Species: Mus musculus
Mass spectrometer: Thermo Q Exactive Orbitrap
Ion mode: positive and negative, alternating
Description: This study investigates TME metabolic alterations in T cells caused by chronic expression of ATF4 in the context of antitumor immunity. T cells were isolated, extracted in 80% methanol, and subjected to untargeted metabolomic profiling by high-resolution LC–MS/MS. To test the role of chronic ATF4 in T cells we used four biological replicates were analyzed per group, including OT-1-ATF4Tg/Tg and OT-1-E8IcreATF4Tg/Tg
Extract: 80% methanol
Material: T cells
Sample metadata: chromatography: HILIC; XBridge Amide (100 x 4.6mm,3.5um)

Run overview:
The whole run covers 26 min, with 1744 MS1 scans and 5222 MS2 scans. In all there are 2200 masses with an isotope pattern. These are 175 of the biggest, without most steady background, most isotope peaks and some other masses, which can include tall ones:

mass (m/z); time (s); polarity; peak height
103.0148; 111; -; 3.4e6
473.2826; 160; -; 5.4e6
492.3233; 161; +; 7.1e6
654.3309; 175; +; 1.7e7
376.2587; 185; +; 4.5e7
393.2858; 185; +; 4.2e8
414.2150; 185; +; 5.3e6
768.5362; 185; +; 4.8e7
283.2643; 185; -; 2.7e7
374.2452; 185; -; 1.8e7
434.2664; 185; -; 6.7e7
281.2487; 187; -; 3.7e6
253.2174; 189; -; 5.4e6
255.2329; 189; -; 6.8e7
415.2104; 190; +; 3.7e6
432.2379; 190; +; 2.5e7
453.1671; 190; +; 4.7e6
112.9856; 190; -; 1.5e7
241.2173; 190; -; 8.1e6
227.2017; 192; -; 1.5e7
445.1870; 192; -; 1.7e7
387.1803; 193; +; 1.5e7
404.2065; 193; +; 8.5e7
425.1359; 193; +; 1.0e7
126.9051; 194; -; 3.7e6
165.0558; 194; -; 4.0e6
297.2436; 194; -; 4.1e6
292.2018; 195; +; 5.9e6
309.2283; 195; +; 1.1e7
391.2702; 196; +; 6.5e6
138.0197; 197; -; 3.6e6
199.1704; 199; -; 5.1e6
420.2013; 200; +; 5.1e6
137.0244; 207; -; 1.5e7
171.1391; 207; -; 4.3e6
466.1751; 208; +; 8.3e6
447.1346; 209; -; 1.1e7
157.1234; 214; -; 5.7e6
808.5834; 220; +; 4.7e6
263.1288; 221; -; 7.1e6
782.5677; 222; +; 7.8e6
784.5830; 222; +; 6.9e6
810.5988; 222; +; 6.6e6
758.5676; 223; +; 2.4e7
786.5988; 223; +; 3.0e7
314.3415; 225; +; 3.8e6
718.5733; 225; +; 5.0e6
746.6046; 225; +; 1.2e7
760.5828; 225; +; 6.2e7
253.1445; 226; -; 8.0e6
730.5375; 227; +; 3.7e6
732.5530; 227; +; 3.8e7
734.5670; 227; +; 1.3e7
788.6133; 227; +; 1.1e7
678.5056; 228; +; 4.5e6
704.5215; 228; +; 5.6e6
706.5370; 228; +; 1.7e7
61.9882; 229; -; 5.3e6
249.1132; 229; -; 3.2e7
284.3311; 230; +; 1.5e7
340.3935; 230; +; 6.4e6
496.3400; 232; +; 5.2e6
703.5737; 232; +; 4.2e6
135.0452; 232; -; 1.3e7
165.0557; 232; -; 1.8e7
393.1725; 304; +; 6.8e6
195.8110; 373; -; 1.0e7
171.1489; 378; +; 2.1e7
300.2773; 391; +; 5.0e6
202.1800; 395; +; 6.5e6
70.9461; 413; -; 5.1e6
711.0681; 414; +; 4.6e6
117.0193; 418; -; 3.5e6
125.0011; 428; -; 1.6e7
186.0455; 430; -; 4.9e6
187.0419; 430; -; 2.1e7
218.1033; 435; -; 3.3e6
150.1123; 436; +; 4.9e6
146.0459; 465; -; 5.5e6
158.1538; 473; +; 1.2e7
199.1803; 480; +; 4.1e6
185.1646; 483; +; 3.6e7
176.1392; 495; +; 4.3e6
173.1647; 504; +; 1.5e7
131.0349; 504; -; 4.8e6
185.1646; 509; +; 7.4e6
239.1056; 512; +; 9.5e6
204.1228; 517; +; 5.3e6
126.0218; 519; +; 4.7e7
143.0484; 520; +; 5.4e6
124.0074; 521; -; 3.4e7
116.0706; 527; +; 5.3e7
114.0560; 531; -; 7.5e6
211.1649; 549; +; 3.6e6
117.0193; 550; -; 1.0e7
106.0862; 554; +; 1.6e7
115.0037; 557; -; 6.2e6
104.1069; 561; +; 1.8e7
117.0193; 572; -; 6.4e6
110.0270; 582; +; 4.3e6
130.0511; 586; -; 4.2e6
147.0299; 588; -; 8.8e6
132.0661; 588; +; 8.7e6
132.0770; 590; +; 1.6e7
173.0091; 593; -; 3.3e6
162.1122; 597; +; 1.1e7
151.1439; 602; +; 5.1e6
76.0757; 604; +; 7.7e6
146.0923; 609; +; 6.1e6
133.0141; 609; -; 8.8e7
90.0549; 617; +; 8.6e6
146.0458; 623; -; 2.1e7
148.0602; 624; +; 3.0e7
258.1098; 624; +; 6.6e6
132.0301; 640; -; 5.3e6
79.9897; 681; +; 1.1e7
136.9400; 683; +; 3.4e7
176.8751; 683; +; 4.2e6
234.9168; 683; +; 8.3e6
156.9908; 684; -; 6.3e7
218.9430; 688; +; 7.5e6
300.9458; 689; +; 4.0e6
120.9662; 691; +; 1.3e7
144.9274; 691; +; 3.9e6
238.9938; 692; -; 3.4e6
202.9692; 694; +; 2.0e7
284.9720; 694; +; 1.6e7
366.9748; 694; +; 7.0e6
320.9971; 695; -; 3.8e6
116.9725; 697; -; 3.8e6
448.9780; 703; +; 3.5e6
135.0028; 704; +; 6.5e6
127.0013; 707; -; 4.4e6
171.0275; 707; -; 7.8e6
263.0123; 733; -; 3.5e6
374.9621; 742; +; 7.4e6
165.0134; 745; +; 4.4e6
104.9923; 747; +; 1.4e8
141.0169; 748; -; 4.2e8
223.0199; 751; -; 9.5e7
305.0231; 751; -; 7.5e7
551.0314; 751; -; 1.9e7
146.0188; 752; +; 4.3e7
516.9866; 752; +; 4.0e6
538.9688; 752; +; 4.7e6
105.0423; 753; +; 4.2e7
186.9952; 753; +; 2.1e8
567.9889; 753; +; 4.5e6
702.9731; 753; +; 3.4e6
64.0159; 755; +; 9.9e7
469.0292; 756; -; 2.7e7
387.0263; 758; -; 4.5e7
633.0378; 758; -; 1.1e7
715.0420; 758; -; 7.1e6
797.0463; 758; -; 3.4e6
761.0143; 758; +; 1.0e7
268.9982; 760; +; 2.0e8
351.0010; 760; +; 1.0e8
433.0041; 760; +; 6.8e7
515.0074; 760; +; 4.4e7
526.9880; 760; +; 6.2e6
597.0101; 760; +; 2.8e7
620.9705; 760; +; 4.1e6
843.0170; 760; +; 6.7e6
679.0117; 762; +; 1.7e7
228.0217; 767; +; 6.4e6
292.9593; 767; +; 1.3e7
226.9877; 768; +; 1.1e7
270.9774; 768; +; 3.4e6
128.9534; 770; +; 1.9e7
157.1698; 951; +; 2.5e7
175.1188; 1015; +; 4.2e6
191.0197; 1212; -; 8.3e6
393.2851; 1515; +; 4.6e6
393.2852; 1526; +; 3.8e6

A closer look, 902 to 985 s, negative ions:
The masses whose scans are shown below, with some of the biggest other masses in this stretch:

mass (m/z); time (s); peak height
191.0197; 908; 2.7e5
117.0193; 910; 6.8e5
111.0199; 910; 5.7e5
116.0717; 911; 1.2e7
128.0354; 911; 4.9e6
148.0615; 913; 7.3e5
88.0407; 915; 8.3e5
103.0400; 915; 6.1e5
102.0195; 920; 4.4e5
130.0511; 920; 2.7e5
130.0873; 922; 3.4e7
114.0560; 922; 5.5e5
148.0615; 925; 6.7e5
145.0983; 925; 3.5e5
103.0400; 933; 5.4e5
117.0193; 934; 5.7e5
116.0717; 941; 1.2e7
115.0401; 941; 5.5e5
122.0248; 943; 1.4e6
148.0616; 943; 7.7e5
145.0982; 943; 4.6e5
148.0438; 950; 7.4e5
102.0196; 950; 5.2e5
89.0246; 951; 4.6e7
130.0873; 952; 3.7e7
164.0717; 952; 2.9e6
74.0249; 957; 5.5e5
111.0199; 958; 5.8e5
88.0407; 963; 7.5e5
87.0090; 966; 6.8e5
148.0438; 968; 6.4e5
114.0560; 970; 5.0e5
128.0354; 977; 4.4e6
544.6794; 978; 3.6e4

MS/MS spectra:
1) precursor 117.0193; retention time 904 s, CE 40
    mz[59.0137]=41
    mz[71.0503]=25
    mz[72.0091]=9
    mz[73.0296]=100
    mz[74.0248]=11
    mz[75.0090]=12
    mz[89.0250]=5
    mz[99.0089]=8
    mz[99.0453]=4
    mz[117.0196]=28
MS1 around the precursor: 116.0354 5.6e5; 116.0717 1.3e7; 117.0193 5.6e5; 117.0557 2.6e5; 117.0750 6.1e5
Ion formula C4H5O4-; adduct and structure open.
Fragment ions: m/z 59.0137 C2H3O2- loss of C2H2O2; m/z 73.0296 C3H5O2- loss of CO2; m/z 75.0090 C2H3O3- loss of C2H2O; m/z 89.0250 C3H5O3- loss of CO; m/z 99.0089 C4H3O3- loss of H2O; m/z 117.0196 C4H5O4- (precursor)

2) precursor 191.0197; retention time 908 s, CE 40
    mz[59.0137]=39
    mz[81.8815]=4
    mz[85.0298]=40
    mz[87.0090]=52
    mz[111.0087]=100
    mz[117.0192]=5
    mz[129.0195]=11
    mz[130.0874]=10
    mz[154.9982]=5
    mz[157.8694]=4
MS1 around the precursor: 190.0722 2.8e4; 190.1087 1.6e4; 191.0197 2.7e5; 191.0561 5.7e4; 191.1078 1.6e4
[M-H]- of C6H8O7. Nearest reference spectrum Citric acid, O=C(O)CC(O)(CC(=O)O)C(=O)O; the fit is partial, so an isomer is as likely. Compound class: Organic acids and derivatives / Carboxylic acids and derivatives.
Fragment ions: m/z 59.0137 C2H3O2-; m/z 85.0298 C4H5O2-; m/z 87.0090 C3H3O3-; m/z 111.0087 C5H3O3- loss of CH4O4; m/z 129.0195 C5H5O4- loss of CH2O3

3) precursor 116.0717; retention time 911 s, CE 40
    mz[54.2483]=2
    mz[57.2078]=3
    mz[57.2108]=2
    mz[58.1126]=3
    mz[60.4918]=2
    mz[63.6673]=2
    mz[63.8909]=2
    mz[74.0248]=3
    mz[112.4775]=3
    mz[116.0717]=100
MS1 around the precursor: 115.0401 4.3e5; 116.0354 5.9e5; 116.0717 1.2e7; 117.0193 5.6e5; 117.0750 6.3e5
Ion formula C5H10NO2-; adduct and structure open. A better scan would help confirm this.

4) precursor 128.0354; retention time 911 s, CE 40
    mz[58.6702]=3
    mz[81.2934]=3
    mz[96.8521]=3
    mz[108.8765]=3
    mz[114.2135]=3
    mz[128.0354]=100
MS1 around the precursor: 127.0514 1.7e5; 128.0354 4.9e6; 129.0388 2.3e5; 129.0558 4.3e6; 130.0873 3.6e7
Ion formula C5H6NO3-; adduct and structure open. A better scan would help confirm this.

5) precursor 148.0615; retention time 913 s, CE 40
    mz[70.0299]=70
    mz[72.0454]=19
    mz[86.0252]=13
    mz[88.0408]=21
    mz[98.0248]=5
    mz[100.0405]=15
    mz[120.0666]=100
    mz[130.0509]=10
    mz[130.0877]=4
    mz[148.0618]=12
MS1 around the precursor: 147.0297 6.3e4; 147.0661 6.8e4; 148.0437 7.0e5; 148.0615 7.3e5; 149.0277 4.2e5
Ion formula C5H10NO4-; adduct and structure open.
Fragment ions: m/z 70.0299 C3H4NO- loss of C2H6O3; m/z 72.0454 C3H6NO- loss of C2H4O3; m/z 86.0252 C3H4NO2- loss of C2H6O2; m/z 88.0408 C3H6NO2- loss of C2H4O2; m/z 98.0248 C4H4NO2-; m/z 100.0405 C4H6NO2- loss of CH4O2; m/z 120.0666 C4H10NO3- loss of CO; m/z 130.0509 C5H8NO3- loss of H2O; m/z 148.0618 C5H10NO4- (precursor)

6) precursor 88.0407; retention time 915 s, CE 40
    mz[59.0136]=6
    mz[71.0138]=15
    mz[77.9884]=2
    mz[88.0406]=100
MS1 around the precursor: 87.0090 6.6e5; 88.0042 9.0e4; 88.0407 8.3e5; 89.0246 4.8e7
C3H6NO2-; most likely C3H7NO2 as [M-H]-. No structure assigned.
Fragment ions: m/z 59.0136 C2H3O2- loss of CH3N; m/z 71.0138 C3H3O2- loss of NH3; m/z 88.0406 C3H6NO2- (precursor)
Candidates for C3H7NO2 [M-H]-, with the chance of each: Alanine, CC(N)C(=O)O 5%; 1-aminoprop-2-ene-1,2-diol, C=C(O)C(N)O 4%; beta-Alanine, NCCC(=O)O 4%; not listed 87%

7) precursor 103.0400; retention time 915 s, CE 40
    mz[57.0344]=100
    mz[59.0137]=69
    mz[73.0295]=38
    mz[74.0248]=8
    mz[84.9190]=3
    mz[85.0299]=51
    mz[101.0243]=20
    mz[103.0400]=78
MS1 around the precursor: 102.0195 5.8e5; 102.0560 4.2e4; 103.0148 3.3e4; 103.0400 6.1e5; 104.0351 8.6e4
Ion formula C4H7O3-; adduct and structure open.
Fragment ions: m/z 57.0344 C3H5O- loss of CH2O2; m/z 59.0137 C2H3O2- loss of C2H4O; m/z 73.0295 C3H5O2- loss of CH2O; m/z 85.0299 C4H5O2- loss of H2O; m/z 103.0400 C4H7O3- (precursor)

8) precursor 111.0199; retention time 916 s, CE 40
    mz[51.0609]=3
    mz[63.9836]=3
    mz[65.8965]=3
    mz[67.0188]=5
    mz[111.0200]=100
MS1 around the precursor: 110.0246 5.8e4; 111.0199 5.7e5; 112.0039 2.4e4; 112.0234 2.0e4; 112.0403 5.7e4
Ion formula C4H3N2O2-; adduct and structure open.

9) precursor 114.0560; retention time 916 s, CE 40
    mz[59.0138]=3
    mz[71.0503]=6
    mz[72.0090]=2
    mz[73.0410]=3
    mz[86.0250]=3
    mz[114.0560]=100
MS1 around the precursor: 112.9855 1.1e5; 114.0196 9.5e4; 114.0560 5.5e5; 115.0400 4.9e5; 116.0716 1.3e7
C5H8NO2-; most likely C5H9NO2 as [M-H]-. No structure assigned.
Fragment ions: m/z 59.0138 C2H3O2- loss of C3H5N; m/z 71.0503 C4H7O- loss of HNCO; m/z 72.0090 C2H2NO2- loss of C3H6; m/z 86.0250 C3H4NO2- loss of C2H4; m/z 114.0560 C5H8NO2- (precursor)
Candidates for C5H9NO2 [M-H]-, with the chance of each: Proline, O=C(O)C1CCCN1 18%; 3-ethylaziridine-2-carboxylic acid, CCC1NC1C(=O)O 9%; N-Allylglycine, C=CCNCC(=O)O 3%; not listed 70%

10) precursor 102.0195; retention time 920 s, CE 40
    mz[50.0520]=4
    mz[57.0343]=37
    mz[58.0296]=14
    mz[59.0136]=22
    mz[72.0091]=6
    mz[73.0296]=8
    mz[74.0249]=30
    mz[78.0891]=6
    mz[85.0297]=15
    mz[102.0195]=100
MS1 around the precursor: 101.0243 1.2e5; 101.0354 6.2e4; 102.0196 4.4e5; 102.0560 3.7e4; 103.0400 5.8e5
Ion formula C3H4NO3-; adduct and structure open. Likely class: Carboxylic acids and derivatives.
Fragment ions: m/z 58.0296 C2H4NO- loss of CO2; m/z 59.0136 C2H3O2- loss of HNCO; m/z 72.0091 C2H2NO2- loss of CH2O; m/z 74.0249 C2H4NO2- loss of CO; m/z 102.0195 C3H4NO3- (precursor)

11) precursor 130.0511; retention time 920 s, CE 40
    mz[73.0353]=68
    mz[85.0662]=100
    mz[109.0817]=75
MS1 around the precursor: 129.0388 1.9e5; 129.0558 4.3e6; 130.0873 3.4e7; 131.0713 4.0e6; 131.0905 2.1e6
Tentative composition C5H8NO3-. The spectrum may be mixed.

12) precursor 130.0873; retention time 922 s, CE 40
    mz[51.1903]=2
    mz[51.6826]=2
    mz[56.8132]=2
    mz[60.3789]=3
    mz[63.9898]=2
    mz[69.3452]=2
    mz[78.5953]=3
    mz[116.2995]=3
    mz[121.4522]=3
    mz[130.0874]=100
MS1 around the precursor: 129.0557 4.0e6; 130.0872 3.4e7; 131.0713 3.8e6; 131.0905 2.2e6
Ion formula C6H12NO2-; adduct and structure open. A better scan would help confirm this.

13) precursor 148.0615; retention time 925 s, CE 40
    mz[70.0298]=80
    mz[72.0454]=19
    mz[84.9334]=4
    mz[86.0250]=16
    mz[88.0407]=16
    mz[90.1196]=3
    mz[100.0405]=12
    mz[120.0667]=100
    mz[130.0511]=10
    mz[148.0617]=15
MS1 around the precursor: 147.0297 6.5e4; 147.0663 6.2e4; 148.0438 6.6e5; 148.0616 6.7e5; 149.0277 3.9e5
Ion formula C5H10NO4-; adduct and structure open.
Fragment ions: m/z 70.0298 C3H4NO- loss of C2H6O3; m/z 72.0454 C3H6NO- loss of C2H4O3; m/z 86.0250 C3H4NO2- loss of C2H6O2; m/z 88.0407 C3H6NO2- loss of C2H4O2; m/z 100.0405 C4H6NO2- loss of CH4O2; m/z 120.0667 C4H10NO3- loss of CO; m/z 130.0511 C5H8NO3- loss of H2O; m/z 148.0617 C5H10NO4- (precursor)

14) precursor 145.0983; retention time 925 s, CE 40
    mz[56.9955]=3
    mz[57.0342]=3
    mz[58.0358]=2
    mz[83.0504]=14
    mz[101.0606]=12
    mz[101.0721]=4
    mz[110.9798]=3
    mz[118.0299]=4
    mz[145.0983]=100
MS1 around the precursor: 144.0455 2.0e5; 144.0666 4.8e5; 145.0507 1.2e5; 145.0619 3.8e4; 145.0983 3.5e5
C6H13N2O2-; most likely C6H14N2O2 as [M-H]-. No structure assigned.
Fragment ions: m/z 57.0342 C3H5O- loss of C3H8N2O; m/z 83.0504 C5H7O- loss of CH6N2O; m/z 101.0606 C5H9O2- loss of CH4N2; m/z 101.0721 C4H9N2O- loss of C2H4O; m/z 145.0983 C6H13N2O2- (precursor)

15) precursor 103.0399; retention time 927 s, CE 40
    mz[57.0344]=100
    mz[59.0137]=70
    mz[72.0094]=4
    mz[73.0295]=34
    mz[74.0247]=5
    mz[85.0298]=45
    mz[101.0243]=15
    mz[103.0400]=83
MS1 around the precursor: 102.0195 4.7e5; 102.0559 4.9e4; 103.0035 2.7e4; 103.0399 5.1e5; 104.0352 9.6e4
Ion formula C4H7O3-; adduct and structure open.
Fragment ions: m/z 57.0344 C3H5O- loss of CH2O2; m/z 59.0137 C2H3O2- loss of C2H4O; m/z 73.0295 C3H5O2- loss of CH2O; m/z 85.0298 C4H5O2- loss of H2O; m/z 103.0400 C4H7O3- (precursor)

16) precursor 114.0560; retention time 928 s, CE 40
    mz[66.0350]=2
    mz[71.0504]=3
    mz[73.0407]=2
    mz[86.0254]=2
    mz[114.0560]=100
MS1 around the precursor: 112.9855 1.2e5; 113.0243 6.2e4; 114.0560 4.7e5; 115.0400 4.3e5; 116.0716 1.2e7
C5H8NO2-; most likely C5H9NO2 as [M-H]-. No structure assigned.
Fragment ions: m/z 66.0350 C4H4N- loss of CH4O2; m/z 71.0504 C4H7O- loss of HNCO; m/z 86.0254 C3H4NO2- loss of C2H4; m/z 114.0560 C5H8NO2- (precursor)

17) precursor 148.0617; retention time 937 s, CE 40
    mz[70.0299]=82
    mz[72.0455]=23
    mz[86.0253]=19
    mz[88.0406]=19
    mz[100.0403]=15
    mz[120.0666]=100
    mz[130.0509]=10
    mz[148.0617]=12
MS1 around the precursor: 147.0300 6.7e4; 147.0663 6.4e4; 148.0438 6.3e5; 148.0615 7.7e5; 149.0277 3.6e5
Ion formula C5H10NO4-; adduct and structure open.
Fragment ions: m/z 70.0299 C3H4NO- loss of C2H6O3; m/z 72.0455 C3H6NO- loss of C2H4O3; m/z 86.0253 C3H4NO2- loss of C2H6O2; m/z 88.0406 C3H6NO2- loss of C2H4O2; m/z 100.0403 C4H6NO2- loss of CH4O2; m/z 120.0666 C4H10NO3- loss of CO; m/z 130.0509 C5H8NO3- loss of H2O; m/z 148.0617 C5H10NO4- (precursor)

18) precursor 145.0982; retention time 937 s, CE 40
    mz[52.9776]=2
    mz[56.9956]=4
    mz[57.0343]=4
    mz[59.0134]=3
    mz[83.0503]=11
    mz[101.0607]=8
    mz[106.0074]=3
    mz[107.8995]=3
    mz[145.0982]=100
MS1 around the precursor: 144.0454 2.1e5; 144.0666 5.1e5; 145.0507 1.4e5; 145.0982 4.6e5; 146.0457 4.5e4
C6H13N2O2-; most likely C6H14N2O2 as [M-H]-. No structure assigned.
Fragment ions: m/z 57.0343 C3H5O- loss of C3H8N2O; m/z 59.0134 C2H3O2- loss of C4H10N2; m/z 83.0503 C5H7O- loss of CH6N2O; m/z 101.0607 C5H9O2- loss of CH4N2; m/z 145.0982 C6H13N2O2- (precursor)

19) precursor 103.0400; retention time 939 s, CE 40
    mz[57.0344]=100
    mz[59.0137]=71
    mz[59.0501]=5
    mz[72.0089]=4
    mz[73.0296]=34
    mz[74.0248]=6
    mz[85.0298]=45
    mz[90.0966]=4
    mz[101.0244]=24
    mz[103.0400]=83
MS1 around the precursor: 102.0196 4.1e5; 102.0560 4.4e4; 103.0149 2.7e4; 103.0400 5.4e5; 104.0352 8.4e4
Ion formula C4H7O3-; adduct and structure open.
Fragment ions: m/z 57.0344 C3H5O- loss of CH2O2; m/z 59.0137 C2H3O2- loss of C2H4O; m/z 59.0501 C3H7O- loss of CO2; m/z 73.0296 C3H5O2- loss of CH2O; m/z 85.0298 C4H5O2- loss of H2O; m/z 103.0400 C4H7O3- (precursor)

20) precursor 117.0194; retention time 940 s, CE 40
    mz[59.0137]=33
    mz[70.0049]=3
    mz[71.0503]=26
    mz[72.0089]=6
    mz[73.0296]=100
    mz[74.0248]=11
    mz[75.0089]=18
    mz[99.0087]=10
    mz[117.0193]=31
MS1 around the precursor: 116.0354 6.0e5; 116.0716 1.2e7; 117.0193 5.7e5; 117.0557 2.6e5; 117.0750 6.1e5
Tentatively Succinic acid, O=C(O)CCC(=O)O (C4H6O4, [M-H]-). The spectrum may be mixed.
Fragment ions: m/z 59.0137 C2H3O2- loss of C2H2O2; m/z 73.0296 C3H5O2- loss of CO2; m/z 75.0089 C2H3O3- loss of C2H2O; m/z 99.0087 C4H3O3- loss of H2O; m/z 117.0193 C4H5O4- (precursor)
Candidates for C4H6O4 [M-H]-, with the chance of each: Succinic acid, O=C(O)CCC(=O)O 56%; not listed 44%

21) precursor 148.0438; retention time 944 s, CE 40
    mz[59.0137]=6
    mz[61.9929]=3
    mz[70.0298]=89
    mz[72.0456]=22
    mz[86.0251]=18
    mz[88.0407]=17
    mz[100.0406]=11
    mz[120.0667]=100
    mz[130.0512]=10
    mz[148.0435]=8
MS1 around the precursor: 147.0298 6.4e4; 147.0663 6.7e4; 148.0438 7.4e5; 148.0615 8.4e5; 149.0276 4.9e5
Ion formula C5H10NO2S-; adduct and structure open. Likely class: Carboxylic acids and derivatives. The spectrum may be mixed.
Fragment ions: m/z 59.0137 C2H3O2- loss of C3H7NS; m/z 70.0298 C3H4NO- loss of C2H6OS; m/z 72.0456 C3H6NO- loss of C2H4OS; m/z 86.0251 C3H4NO2- loss of C2H6S; m/z 88.0407 C3H6NO2- loss of C2H4S; m/z 100.0406 C4H6NO2- loss of CH4S; m/z 148.0435 C5H10NO2S- (precursor)

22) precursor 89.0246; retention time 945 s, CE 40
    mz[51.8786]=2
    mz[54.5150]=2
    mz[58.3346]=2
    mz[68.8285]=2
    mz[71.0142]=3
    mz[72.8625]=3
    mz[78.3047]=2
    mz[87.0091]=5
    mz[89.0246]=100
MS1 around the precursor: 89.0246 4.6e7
Tentative composition C3H5O3-. A better scan would help confirm this.

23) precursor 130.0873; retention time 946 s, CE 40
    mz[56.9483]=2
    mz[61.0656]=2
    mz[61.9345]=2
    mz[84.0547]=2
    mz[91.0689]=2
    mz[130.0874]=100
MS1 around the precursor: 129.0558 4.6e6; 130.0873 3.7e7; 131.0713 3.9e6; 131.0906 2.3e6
Ion formula C6H12NO2-; adduct and structure open.

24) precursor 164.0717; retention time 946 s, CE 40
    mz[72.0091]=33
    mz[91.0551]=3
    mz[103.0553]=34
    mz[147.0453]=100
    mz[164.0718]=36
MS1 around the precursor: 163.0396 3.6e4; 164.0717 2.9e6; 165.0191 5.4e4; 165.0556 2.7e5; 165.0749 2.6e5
Likely Phenylalanine, NC(Cc1ccccc1)C(=O)O (C9H11NO2, [M-H]-). Likely class: Carboxylic acids and derivatives.
Fragment ions: m/z 72.0091 C2H2NO2- loss of C7H8; m/z 103.0553 C8H7- loss of CH3NO2; m/z 147.0453 C9H7O2- loss of NH3; m/z 164.0718 C9H10NO2- (precursor)
Candidates for C9H11NO2 [M-H]-, with the chance of each: Phenylalanine, NC(Cc1ccccc1)C(=O)O 74%; not listed 26%

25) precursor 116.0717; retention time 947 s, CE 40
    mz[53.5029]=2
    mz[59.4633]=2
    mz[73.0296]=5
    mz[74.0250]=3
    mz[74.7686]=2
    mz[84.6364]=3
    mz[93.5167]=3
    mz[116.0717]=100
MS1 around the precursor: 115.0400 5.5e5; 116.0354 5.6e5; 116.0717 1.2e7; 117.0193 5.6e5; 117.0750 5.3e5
Ion formula C5H10NO2-; adduct and structure open.

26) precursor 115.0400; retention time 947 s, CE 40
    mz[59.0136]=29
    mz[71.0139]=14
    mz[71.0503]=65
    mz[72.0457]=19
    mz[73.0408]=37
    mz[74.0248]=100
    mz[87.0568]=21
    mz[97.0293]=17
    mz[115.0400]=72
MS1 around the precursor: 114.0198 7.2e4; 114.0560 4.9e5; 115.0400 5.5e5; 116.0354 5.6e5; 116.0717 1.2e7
Ion formula C5H7O3-; adduct and structure open.

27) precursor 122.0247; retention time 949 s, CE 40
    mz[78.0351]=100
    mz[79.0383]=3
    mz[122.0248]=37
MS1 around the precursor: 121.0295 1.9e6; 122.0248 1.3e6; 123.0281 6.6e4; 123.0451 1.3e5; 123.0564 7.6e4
C6H4NO2-; most likely C6H5NO2 as [M-H]-. No structure assigned. Likely class: Pyridines and derivatives.
Fragment ions: m/z 78.0351 C5H4N- loss of CO2; m/z 122.0248 C6H4NO2- (precursor)
Candidates for C6H5NO2 [M-H]-, with the chance of each: nicotinic acid, O=C(O)c1cccnc1 26%; Isonicotinic acid, O=C(O)c1ccncc1 8%; not listed 66%

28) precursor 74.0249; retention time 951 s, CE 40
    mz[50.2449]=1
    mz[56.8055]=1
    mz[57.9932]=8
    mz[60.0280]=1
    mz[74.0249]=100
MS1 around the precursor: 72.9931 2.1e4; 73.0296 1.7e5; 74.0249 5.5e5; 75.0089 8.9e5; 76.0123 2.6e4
Tentative composition C2H4NO2-. A better scan would help confirm this.
Fragment ions: m/z 57.9932 CNO2- loss of CH4; m/z 74.0249 C2H4NO2- (precursor)
Candidates for C2H5NO2 [M-H]-, with the chance of each: Acetohydroxamic acid, CC(=O)NO 15%; not listed 85%

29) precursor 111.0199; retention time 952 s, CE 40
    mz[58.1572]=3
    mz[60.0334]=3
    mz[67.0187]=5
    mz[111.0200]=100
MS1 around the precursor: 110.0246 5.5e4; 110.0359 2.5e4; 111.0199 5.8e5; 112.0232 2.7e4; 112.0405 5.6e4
Ion formula C4H3N2O2-; adduct and structure open. A better scan would help confirm this.

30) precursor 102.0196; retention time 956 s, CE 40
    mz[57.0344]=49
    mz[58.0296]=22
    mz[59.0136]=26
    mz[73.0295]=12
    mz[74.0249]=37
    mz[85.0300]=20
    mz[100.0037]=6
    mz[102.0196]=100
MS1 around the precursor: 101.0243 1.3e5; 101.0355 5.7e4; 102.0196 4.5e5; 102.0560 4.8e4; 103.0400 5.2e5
Ion formula C3H4NO3-; adduct and structure open.

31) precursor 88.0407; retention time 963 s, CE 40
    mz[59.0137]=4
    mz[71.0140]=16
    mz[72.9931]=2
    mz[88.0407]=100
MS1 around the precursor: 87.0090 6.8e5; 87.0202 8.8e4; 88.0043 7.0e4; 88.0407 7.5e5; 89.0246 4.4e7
C3H6NO2-; most likely C3H7NO2 as [M-H]-. No structure assigned.
Fragment ions: m/z 59.0137 C2H3O2- loss of CH3N; m/z 71.0140 C3H3O2- loss of NH3; m/z 88.0407 C3H6NO2- (precursor)
Candidates for C3H7NO2 [M-H]-, with the chance of each: Alanine, CC(N)C(=O)O 27%; beta-Alanine, NCCC(=O)O 7%; not listed 66%

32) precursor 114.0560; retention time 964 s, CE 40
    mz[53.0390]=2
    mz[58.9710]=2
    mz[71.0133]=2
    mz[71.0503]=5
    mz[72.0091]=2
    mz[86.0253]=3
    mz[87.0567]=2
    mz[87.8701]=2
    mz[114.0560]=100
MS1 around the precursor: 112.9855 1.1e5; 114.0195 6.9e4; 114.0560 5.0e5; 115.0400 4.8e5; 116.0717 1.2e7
C5H8NO2-; most likely C5H9NO2 as [M-H]-. No structure assigned.
Fragment ions: m/z 53.0390 C4H5- loss of CH3NO2; m/z 71.0133 C3H3O2- loss of C2H5N; m/z 71.0503 C4H7O- loss of HNCO; m/z 72.0091 C2H2NO2- loss of C3H6; m/z 86.0253 C3H4NO2- loss of C2H4; m/z 114.0560 C5H8NO2- (precursor)

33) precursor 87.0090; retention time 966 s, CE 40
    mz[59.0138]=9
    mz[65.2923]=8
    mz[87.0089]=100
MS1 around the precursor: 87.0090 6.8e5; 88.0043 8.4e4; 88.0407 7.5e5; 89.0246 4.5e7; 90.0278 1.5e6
Tentative composition C3H3O3-. Another ion of the same compound would help confirm this.
Fragment ions: m/z 59.0138 C2H3O2- loss of CO; m/z 87.0089 C3H3O3- (precursor)

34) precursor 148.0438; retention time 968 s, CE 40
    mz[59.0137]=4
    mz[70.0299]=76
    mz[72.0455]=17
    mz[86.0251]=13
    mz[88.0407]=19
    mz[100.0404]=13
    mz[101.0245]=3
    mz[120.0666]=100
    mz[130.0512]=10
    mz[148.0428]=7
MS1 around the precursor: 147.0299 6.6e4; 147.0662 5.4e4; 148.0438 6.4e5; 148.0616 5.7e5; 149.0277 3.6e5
Ion formula C5H10NO2S-; adduct and structure open. Likely class: Carboxylic acids and derivatives.
Fragment ions: m/z 70.0299 C3H4NO- loss of C2H6OS; m/z 72.0455 C3H6NO- loss of C2H4OS; m/z 86.0251 C3H4NO2- loss of C2H6S; m/z 88.0407 C3H6NO2- loss of C2H4S; m/z 100.0404 C4H6NO2- loss of CH4S; m/z 148.0428 C5H10NO2S- (precursor)

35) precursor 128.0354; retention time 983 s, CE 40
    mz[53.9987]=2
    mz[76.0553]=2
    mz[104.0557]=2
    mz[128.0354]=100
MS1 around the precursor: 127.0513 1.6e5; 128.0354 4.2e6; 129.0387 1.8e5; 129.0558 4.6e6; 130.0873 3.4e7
Tentative composition C5H6NO3-.

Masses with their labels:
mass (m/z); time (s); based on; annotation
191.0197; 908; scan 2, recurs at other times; tentatively Citric acid or an isomer, C6H8O7 [M-H]- (perhaps background, or a peak's tail)
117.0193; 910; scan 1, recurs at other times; C4H5O4- (perhaps background, or a peak's tail)
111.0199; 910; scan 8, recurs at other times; probably C4H3N2O2- (perhaps background, or a peak's tail)
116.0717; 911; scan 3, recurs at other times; probably C5H10NO2- (perhaps background, or a peak's tail)
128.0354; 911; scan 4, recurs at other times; probably C5H6NO3- (perhaps background, or a peak's tail)
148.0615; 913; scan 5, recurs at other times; C5H10NO4- (perhaps background, or a peak's tail)
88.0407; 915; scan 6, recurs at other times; probably C3H7NO2 [M-H]- (perhaps background, or a peak's tail)
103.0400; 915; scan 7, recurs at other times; C4H7O3- (perhaps background, or a peak's tail)
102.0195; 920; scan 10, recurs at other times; C3H4NO3- (perhaps background, or a peak's tail)
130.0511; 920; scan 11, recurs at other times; tentatively C5H8NO3- (the spectrum may be mixed) (perhaps background, or a peak's tail)
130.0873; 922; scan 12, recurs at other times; probably C6H12NO2- (perhaps background, or a peak's tail)
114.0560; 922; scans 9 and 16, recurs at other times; probably C5H9NO2 [M-H]- (perhaps background, or a peak's tail)
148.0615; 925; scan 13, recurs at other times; C5H10NO4- (perhaps background, or a peak's tail)
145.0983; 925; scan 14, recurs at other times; probably C6H14N2O2 [M-H]- (perhaps background, or a peak's tail)
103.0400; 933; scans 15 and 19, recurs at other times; C4H7O3- (perhaps background, or a peak's tail)
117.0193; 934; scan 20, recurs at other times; tentatively Succinic acid, C4H6O4 [M-H]- (the spectrum may be mixed) (perhaps background, or a peak's tail)
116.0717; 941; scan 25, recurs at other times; probably C5H10NO2- (perhaps background, or a peak's tail)
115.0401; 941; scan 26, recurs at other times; probably C5H7O3- (perhaps background, or a peak's tail)
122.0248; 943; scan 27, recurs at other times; probably C6H5NO2 [M-H]- (perhaps background, or a peak's tail)
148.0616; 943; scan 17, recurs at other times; C5H10NO4- (perhaps background, or a peak's tail)
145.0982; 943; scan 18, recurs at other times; probably C6H14N2O2 [M-H]- (perhaps background, or a peak's tail)
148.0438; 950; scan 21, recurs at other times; C5H10NO2S- (the spectrum may be mixed) (perhaps background, or a peak's tail)
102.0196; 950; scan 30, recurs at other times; probably C3H4NO3- (perhaps background, or a peak's tail)
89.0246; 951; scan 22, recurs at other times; tentatively C3H5O3- (perhaps background, or a peak's tail)
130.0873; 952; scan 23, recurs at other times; probably C6H12NO2- (perhaps background, or a peak's tail)
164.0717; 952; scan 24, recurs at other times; likely Phenylalanine, C9H11NO2 [M-H]- (perhaps background, or a peak's tail)
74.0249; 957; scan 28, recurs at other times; tentatively C2H4NO2- (perhaps background, or a peak's tail)
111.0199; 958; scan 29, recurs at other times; probably C4H3N2O2- (perhaps background, or a peak's tail)
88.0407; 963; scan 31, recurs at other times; probably C3H7NO2 [M-H]- (perhaps background, or a peak's tail)
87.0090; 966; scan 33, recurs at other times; tentatively C3H3O3- (perhaps background, or a peak's tail)
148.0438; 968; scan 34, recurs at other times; C5H10NO2S- (perhaps background, or a peak's tail)
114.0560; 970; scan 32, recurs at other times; probably C5H9NO2 [M-H]- (perhaps background, or a peak's tail)
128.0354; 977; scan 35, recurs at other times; tentatively C5H6NO3- (perhaps background, or a peak's tail)
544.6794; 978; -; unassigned